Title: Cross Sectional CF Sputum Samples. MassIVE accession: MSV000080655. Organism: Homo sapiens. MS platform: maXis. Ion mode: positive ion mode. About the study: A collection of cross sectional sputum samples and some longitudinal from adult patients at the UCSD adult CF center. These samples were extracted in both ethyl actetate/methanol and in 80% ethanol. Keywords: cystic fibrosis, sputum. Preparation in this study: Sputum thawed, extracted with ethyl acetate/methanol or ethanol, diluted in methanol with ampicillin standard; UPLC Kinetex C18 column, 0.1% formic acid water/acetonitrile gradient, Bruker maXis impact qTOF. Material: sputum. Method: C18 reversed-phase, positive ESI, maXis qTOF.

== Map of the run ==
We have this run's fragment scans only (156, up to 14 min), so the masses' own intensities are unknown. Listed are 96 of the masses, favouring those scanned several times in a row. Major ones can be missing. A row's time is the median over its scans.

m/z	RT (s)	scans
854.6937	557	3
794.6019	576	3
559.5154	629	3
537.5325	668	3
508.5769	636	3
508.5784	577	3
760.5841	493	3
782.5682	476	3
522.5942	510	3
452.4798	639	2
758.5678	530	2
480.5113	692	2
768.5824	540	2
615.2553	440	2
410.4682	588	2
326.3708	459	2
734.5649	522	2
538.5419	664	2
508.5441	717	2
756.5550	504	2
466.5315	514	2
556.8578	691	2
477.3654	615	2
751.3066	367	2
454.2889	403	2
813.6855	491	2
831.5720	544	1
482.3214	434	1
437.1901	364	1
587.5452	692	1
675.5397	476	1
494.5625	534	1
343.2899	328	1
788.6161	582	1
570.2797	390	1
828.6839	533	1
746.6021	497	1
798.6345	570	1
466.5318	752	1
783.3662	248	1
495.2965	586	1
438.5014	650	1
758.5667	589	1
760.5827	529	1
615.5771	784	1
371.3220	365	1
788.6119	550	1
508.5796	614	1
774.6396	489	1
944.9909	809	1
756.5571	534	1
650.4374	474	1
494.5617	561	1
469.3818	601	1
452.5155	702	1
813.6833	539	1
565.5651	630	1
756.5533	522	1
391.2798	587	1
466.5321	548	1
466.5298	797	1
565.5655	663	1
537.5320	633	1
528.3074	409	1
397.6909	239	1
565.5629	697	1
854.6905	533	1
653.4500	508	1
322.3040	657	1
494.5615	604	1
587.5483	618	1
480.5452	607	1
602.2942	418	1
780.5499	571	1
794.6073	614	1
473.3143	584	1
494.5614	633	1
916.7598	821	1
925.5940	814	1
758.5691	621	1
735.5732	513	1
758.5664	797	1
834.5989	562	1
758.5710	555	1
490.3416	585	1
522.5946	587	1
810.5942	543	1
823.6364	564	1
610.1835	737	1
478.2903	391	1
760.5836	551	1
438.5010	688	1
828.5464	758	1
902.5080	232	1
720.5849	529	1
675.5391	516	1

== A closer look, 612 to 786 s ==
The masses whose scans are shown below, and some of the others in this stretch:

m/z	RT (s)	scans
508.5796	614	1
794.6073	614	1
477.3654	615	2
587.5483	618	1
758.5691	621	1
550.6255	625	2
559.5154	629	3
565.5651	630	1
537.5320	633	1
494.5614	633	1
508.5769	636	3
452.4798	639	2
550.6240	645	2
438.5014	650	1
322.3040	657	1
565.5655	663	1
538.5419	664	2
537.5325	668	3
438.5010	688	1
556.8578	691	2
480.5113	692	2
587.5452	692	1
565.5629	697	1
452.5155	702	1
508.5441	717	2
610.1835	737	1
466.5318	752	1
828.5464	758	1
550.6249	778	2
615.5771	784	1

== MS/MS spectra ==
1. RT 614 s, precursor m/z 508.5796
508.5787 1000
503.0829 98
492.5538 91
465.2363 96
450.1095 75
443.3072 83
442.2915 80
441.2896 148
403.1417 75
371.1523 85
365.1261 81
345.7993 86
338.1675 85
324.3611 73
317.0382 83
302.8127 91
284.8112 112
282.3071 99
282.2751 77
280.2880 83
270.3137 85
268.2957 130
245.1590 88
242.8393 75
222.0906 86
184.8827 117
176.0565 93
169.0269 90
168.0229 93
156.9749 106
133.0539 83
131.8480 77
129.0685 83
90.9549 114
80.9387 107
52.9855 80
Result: Tentative composition C35H74N+. This scan alone may not settle the call.

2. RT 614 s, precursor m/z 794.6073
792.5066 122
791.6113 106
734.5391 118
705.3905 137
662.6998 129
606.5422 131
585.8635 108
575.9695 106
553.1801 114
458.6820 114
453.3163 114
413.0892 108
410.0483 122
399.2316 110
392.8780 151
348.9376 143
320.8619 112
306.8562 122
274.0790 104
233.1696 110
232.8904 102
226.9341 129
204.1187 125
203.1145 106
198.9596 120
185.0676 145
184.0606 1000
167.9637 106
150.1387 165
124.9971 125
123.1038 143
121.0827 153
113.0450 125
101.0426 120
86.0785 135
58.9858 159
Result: Ion formula C46H85NO7P+; adduct and structure open. This scan alone may not settle the call. Much of the strong signal is not assigned to this ion.

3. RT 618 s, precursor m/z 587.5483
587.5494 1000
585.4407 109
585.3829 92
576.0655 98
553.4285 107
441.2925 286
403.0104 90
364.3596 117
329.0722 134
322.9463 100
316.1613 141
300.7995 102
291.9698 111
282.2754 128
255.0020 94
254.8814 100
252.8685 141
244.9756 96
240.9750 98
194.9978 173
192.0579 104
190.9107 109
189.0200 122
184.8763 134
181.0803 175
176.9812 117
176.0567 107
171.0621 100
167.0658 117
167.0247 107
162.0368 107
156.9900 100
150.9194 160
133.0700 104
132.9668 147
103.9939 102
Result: Tentative composition C36H72N2NaO2+. This ion alone may not settle the call. Much of the strong signal is not assigned to this ion.

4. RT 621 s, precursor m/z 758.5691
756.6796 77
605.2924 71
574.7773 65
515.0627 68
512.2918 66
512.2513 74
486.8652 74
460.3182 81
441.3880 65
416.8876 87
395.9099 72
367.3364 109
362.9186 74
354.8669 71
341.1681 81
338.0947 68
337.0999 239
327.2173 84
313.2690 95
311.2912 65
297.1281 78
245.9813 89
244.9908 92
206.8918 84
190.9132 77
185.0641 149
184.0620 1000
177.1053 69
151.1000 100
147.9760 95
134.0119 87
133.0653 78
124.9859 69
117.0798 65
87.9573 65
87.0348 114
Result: Tentative composition C42H81NO8P+.

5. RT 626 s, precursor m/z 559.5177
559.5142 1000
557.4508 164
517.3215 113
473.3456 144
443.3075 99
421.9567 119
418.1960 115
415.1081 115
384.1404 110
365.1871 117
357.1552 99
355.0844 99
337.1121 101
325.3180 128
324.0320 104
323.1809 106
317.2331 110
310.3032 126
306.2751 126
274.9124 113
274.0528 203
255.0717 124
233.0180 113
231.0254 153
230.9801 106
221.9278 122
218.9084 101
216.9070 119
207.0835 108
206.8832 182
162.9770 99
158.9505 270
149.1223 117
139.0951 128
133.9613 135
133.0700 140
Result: Tentative composition C34H68N2NaO2+. This ion alone may not settle the call. Much of the strong signal is not assigned to this ion.

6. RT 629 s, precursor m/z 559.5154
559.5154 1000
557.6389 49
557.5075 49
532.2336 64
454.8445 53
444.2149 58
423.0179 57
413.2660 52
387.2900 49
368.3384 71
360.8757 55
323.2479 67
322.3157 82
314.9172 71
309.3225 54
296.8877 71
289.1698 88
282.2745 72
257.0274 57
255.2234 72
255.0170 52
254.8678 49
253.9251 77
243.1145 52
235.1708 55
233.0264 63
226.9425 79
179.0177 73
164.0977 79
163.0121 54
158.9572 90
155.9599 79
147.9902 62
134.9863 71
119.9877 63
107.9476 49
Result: Tentative composition C34H68N2NaO2+. This ion alone may not settle the call.

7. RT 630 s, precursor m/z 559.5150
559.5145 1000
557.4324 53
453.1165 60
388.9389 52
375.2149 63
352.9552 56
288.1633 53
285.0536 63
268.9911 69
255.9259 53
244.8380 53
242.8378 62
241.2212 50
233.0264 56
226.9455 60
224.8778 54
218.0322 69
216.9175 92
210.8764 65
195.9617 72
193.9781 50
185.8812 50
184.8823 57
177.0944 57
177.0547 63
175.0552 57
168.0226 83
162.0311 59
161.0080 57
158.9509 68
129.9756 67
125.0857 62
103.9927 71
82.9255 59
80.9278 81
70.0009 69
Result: Tentative composition C34H68N2NaO2+. This ion alone may not settle the call.

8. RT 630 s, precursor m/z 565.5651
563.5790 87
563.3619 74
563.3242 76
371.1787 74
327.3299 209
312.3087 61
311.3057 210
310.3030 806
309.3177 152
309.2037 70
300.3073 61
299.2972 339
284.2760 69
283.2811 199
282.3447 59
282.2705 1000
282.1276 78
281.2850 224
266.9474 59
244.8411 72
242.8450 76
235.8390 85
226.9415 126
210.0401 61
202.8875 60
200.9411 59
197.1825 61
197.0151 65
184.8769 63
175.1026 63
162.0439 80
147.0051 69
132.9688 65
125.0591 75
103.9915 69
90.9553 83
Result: Tentative composition C36H73N2O2+. This scan alone may not settle the call. Much of the strong signal is not assigned to this ion.

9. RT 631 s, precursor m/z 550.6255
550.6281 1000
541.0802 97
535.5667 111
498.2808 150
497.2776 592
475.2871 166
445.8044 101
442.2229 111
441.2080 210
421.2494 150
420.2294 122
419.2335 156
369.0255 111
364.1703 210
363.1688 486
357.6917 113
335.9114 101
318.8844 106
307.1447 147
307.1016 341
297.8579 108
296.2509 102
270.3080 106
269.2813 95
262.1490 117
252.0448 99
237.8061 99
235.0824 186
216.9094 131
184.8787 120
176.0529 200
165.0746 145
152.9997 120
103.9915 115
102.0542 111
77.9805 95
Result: Tentative composition C38H80N+. This scan alone may not settle the call. Much of the strong signal is not assigned to this ion.

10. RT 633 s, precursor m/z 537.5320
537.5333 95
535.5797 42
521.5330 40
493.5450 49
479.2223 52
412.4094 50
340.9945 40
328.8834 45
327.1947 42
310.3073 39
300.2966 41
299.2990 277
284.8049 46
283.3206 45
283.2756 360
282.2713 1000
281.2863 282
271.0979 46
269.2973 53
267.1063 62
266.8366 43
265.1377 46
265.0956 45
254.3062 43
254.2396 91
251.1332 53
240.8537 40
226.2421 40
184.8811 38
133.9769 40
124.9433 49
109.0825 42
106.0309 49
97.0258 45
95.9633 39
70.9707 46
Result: Tentative composition C34H69N2O2+. This scan alone may not settle the call. Much of the strong signal is not assigned to this ion.

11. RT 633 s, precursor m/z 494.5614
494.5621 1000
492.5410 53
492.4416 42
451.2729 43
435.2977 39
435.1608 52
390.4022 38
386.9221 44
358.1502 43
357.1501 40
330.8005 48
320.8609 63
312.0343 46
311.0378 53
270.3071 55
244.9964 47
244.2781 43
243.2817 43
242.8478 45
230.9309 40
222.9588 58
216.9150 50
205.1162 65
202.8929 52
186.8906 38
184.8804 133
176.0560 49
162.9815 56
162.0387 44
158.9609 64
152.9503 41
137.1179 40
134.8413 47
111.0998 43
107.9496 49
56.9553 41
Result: Tentative composition C34H72N+. This scan alone may not settle the call.

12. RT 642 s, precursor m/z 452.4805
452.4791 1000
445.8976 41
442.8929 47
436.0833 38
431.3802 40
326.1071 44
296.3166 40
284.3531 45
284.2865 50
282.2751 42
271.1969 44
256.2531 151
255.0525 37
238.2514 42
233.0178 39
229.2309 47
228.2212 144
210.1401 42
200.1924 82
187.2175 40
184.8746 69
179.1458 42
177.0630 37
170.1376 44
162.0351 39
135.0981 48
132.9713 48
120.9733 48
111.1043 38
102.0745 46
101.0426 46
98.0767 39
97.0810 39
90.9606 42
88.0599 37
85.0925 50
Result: Tentative composition C30H62NO+. This scan alone may not settle the call.

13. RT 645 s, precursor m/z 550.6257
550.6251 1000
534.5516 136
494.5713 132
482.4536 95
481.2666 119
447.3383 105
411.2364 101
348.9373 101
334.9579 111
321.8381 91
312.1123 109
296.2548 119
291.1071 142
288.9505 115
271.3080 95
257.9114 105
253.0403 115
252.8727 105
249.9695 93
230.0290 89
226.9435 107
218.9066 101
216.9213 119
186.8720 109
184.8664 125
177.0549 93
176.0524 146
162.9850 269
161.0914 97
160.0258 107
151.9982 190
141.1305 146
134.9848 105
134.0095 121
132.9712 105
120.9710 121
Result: Tentative composition C38H80N+. This scan alone may not settle the call. Much of the strong signal is not assigned to this ion.

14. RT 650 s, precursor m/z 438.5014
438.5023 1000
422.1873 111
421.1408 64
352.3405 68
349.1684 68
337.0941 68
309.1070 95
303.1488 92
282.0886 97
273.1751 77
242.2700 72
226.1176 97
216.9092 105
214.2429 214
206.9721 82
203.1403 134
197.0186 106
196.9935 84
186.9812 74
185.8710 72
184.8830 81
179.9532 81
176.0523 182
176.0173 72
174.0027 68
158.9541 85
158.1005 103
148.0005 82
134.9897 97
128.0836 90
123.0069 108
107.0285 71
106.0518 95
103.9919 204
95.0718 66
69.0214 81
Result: Tentative composition C30H64N+. This scan alone may not settle the call. Much of the strong signal is not assigned to this ion.

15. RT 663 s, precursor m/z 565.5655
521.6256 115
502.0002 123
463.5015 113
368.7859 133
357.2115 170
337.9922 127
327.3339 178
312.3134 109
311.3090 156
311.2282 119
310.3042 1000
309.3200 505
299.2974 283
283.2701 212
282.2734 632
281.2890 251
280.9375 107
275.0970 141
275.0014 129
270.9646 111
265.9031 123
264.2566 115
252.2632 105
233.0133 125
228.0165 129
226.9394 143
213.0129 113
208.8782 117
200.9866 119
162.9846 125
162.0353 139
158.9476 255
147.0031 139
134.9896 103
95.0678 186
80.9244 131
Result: Tentative composition C36H73N2O2+. Much of the strong signal is not assigned to this ion.

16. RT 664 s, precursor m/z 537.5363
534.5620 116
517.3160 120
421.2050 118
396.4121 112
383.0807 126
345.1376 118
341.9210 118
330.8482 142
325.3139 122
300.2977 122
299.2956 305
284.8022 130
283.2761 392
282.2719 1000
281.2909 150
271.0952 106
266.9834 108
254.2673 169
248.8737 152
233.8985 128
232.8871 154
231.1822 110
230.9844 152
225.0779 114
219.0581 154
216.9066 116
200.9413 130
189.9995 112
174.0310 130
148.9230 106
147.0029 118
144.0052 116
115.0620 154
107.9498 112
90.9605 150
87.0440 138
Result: Tentative composition C34H69N2O2+. This scan alone may not settle the call. Much of the strong signal is not assigned to this ion.

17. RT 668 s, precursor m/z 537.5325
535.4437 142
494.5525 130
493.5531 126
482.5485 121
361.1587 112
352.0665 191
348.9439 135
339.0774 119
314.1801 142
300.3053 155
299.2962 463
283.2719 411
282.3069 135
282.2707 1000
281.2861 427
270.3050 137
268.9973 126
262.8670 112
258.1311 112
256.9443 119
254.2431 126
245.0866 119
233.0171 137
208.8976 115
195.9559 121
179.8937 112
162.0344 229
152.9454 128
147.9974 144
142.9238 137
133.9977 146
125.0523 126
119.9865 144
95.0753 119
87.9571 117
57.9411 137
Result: Tentative composition C34H69N2O2+. This scan alone may not settle the call. Much of the strong signal is not assigned to this ion.

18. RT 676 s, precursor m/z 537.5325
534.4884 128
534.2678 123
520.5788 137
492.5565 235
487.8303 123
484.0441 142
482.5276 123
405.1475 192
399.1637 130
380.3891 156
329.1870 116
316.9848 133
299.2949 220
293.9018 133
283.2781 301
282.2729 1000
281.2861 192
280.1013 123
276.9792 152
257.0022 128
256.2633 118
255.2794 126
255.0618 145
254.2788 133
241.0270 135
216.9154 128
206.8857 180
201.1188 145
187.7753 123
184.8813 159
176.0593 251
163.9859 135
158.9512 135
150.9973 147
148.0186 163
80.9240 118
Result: Tentative composition C34H69N2O2+. This scan alone may not settle the call. Much of the strong signal is not assigned to this ion.

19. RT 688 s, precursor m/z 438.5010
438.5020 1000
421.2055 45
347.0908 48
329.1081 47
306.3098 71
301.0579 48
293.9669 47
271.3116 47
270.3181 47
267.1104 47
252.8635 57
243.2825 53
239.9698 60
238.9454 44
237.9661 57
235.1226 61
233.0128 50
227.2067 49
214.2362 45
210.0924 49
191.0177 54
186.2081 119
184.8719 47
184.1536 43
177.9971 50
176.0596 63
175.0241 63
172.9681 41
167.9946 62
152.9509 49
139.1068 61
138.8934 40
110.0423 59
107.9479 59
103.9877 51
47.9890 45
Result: Tentative composition C30H64N+. This scan alone may not settle the call.

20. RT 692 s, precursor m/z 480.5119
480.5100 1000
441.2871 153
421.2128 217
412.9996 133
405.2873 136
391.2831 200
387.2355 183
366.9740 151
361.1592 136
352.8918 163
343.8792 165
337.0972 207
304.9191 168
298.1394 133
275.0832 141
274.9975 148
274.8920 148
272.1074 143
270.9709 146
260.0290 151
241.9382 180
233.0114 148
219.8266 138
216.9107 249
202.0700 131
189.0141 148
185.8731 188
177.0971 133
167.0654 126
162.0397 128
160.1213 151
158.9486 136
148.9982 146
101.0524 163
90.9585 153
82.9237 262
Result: Tentative composition C32H66NO+. This scan alone may not settle the call. Much of the strong signal is not assigned to this ion.

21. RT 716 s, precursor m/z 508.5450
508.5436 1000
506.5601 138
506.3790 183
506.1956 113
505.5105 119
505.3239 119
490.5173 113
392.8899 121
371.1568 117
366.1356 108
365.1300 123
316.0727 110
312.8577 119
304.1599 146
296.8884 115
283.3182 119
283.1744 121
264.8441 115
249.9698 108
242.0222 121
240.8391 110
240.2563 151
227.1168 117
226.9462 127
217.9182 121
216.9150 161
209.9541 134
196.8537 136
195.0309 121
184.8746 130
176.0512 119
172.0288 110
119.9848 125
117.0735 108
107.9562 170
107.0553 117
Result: Tentative composition C34H70NO+. This scan alone may not settle the call. Much of the strong signal is not assigned to this ion.

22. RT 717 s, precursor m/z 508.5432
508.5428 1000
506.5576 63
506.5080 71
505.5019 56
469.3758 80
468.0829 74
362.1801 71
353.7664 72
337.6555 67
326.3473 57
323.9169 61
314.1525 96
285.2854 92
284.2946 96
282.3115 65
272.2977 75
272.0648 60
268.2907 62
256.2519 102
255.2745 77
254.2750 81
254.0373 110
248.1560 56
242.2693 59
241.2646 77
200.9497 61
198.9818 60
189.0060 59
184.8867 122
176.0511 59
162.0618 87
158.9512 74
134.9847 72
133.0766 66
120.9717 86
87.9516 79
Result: Tentative composition C34H70NO+. This scan alone may not settle the call.

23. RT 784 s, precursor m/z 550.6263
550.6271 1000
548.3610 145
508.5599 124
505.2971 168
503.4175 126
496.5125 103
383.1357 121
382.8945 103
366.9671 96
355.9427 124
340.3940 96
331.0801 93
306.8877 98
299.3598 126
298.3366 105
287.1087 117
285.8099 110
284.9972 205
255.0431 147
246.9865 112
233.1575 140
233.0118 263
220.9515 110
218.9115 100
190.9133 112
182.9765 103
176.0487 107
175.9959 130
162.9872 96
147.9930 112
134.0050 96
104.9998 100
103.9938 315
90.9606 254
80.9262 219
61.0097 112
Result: Tentative composition C38H80N+. This scan alone may not settle the call. Much of the strong signal is not assigned to this ion.

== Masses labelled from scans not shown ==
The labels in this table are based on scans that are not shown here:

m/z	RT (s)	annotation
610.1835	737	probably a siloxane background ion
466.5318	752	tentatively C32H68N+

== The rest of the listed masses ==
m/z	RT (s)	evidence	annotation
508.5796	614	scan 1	tentatively C35H74N+
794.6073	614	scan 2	probably C46H85NO7P+ (the spectrum may be mixed)
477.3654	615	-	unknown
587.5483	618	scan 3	tentatively C36H72N2NaO2+ (the spectrum may be mixed)
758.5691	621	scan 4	tentatively C42H81NO8P+
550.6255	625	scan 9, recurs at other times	tentatively C38H80N+ (the spectrum may be mixed) (perhaps background, or a peak's tail)
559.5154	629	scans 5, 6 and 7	tentatively C34H68N2NaO2+ (the spectrum may be mixed)
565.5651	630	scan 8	tentatively C36H73N2O2+ (the spectrum may be mixed)
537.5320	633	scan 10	tentatively C34H69N2O2+ (the spectrum may be mixed)
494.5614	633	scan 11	tentatively C34H72N+
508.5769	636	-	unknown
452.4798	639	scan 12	tentatively C30H62NO+
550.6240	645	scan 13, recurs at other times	tentatively C38H80N+ (the spectrum may be mixed) (perhaps background, or a peak's tail)
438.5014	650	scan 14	tentatively C30H64N+ (the spectrum may be mixed)
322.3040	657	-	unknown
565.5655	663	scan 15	tentatively C36H73N2O2+ (the spectrum may be mixed)
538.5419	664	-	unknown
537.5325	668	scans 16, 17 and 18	tentatively C34H69N2O2+ (the spectrum may be mixed)
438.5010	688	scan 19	tentatively C30H64N+
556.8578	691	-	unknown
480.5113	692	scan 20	tentatively C32H66NO+ (the spectrum may be mixed)
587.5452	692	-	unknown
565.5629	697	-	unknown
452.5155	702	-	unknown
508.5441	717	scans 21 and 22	tentatively C34H70NO+ (the spectrum may be mixed)
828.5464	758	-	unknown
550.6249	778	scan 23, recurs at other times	tentatively C38H80N+ (the spectrum may be mixed) (perhaps background, or a peak's tail)
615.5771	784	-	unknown